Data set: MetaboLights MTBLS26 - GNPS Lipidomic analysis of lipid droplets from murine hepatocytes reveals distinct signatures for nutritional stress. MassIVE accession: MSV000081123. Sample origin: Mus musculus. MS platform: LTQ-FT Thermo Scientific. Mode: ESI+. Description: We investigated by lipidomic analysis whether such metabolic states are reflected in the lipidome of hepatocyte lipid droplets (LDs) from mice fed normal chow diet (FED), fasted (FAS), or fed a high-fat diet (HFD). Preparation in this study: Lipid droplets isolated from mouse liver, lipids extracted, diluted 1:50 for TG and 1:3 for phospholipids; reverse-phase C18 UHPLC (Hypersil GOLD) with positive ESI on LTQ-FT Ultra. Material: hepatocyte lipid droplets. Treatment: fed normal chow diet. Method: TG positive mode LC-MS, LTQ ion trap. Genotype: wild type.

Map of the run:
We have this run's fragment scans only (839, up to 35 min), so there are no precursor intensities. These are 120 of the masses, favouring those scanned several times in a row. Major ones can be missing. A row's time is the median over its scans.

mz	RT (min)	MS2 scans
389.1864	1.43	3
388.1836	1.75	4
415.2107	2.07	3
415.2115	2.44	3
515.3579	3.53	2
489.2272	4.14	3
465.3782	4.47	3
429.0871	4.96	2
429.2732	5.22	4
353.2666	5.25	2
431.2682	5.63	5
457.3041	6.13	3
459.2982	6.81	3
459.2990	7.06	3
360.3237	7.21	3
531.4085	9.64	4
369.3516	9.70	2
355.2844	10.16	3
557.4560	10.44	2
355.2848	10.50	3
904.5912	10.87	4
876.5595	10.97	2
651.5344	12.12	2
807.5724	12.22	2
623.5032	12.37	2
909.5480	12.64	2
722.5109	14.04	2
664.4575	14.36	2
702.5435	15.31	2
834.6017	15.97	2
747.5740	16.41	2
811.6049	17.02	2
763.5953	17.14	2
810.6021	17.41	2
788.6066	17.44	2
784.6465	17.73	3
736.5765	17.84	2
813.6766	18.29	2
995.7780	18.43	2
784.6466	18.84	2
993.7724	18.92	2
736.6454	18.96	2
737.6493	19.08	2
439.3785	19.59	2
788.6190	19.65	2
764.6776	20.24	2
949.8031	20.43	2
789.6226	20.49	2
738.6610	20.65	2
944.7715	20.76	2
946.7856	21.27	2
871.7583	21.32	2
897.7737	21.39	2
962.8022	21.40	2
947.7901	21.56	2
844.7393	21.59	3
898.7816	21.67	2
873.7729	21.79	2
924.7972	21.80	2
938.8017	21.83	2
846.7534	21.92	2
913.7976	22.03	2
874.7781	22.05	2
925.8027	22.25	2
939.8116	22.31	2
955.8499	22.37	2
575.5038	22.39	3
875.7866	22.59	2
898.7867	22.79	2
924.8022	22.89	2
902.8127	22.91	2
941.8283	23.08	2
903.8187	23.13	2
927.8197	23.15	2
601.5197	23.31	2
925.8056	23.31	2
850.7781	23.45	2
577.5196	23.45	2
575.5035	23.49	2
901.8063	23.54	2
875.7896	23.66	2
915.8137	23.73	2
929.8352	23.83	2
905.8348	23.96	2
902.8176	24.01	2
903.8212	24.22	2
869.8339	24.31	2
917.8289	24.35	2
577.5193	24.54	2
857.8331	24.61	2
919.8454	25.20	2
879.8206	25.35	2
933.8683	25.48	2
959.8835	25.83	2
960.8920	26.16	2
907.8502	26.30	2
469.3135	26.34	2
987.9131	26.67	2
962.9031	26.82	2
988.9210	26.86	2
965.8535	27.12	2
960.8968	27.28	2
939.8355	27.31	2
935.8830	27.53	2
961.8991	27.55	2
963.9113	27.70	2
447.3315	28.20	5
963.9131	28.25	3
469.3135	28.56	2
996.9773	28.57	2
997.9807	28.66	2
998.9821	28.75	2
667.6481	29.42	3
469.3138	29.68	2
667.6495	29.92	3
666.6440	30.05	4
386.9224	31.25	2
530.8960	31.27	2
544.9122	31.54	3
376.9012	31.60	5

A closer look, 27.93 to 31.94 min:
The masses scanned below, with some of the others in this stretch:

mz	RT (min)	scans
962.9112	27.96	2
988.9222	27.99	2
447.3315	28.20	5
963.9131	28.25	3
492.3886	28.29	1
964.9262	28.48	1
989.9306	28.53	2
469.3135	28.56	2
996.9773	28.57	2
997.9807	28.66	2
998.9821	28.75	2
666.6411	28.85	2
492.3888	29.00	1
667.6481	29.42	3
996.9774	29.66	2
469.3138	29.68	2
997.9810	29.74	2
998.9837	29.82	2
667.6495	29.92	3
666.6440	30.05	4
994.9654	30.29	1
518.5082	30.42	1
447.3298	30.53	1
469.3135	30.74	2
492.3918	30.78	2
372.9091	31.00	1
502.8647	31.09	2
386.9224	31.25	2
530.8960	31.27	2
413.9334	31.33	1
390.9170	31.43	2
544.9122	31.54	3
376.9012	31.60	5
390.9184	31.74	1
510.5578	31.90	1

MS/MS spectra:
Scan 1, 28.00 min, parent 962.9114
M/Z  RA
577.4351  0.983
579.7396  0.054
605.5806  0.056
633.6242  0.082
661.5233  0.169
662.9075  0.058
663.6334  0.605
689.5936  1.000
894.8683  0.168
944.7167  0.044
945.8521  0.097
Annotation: Best ion formula, uncertain: C61H120NO6+. Much of the strong signal is not assigned to this ion.

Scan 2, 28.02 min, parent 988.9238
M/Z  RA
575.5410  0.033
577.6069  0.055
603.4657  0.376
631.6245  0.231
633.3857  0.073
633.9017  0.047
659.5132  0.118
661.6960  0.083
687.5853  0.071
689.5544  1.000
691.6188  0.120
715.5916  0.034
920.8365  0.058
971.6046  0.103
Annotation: Best ion formula, uncertain: C63H122NO6+. A better scan would help confirm this. Much of the strong signal is not assigned to this ion.

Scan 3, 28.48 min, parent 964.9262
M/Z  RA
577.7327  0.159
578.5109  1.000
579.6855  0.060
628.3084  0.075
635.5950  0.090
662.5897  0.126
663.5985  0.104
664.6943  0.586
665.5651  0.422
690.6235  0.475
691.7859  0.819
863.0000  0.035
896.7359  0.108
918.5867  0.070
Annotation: Best ion formula, uncertain: C61H122NO6+. Much of the strong signal is not assigned to this ion.

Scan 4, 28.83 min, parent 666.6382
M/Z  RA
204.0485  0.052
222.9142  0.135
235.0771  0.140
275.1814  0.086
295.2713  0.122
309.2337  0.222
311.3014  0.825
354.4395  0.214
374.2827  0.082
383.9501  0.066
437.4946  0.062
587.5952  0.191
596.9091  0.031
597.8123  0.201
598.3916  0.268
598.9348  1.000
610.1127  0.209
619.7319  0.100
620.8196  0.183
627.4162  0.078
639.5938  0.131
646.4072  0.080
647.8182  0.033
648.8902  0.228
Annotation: Best ion formula, uncertain: C42H84NO4+. Much of the strong signal is not assigned to this ion.

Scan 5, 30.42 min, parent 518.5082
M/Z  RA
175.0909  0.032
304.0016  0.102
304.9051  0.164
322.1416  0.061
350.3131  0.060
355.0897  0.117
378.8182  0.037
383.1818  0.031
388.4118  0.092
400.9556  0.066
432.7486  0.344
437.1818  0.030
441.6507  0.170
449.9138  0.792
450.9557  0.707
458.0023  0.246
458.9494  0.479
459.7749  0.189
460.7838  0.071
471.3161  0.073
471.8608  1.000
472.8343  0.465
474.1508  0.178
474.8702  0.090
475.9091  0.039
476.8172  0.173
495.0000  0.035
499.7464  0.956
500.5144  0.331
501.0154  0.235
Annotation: Reads as inorganic or metal-containing ion.

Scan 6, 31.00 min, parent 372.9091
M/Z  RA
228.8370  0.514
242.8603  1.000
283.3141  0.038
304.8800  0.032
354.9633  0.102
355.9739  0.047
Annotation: Reads as inorganic or metal-containing ion.

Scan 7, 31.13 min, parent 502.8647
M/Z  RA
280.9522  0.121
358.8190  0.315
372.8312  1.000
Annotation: Reads as inorganic or metal-containing ion.

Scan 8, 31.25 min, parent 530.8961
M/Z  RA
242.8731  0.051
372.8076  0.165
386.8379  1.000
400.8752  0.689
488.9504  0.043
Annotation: Reads as inorganic or metal-containing ion. A better scan would help confirm this.

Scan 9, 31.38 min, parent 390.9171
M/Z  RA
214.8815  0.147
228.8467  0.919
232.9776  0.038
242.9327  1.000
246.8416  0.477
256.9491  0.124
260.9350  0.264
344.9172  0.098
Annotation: Reads as inorganic or metal-containing ion.

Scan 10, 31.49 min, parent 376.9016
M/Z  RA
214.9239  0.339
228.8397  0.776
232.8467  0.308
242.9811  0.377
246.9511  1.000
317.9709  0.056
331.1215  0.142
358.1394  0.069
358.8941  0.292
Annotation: Reads as inorganic or metal-containing ion.

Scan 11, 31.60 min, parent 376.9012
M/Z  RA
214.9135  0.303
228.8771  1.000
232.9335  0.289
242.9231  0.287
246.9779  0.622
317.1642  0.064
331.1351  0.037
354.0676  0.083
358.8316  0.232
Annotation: Reads as inorganic or metal-containing ion.

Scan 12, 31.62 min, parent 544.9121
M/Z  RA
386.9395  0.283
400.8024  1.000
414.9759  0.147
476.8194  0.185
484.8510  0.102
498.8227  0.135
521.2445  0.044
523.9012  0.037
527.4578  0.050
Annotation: Reads as inorganic or metal-containing ion.

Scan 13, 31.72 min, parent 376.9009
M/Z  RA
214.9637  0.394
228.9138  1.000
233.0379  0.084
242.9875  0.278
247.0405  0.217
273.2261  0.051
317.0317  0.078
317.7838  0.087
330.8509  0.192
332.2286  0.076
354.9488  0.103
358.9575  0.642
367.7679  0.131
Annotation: Reads as inorganic or metal-containing ion.

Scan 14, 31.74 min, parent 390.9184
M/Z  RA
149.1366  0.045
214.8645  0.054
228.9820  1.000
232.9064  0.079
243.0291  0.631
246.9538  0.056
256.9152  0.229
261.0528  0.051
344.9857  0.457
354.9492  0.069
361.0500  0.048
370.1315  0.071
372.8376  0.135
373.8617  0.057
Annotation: Reads as inorganic or metal-containing ion.

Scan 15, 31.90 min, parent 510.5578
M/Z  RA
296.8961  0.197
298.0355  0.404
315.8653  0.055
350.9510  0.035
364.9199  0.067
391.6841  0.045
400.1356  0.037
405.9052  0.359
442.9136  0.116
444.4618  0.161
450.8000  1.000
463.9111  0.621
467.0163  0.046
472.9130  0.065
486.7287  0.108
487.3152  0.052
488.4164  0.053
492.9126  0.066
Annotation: Reads as inorganic or metal-containing ion.

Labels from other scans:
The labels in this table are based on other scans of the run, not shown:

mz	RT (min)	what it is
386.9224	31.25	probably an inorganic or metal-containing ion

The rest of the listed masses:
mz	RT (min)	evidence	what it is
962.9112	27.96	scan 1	tentatively C61H120NO6+ (the spectrum may be mixed)
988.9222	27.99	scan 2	tentatively C63H122NO6+ (the spectrum may be mixed)
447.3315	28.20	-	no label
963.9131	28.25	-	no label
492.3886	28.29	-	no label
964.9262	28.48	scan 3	tentatively C61H122NO6+ (the spectrum may be mixed)
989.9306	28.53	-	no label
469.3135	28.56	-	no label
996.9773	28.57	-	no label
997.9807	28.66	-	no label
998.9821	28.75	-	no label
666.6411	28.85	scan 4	tentatively C42H84NO4+ (the spectrum may be mixed)
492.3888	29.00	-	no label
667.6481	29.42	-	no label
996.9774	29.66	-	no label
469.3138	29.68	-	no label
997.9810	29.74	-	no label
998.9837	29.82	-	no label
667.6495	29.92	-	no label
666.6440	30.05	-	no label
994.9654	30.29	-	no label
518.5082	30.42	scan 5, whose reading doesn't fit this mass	no label
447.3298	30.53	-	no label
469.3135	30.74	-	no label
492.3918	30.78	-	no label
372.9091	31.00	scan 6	probably an inorganic or metal-containing ion
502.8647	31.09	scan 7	probably an inorganic or metal-containing ion
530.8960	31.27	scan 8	probably an inorganic or metal-containing ion
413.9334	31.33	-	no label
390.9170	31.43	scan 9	probably an inorganic or metal-containing ion
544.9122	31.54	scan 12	probably an inorganic or metal-containing ion
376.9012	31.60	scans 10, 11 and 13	probably an inorganic or metal-containing ion
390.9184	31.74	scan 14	probably an inorganic or metal-containing ion
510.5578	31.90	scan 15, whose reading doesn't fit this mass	no label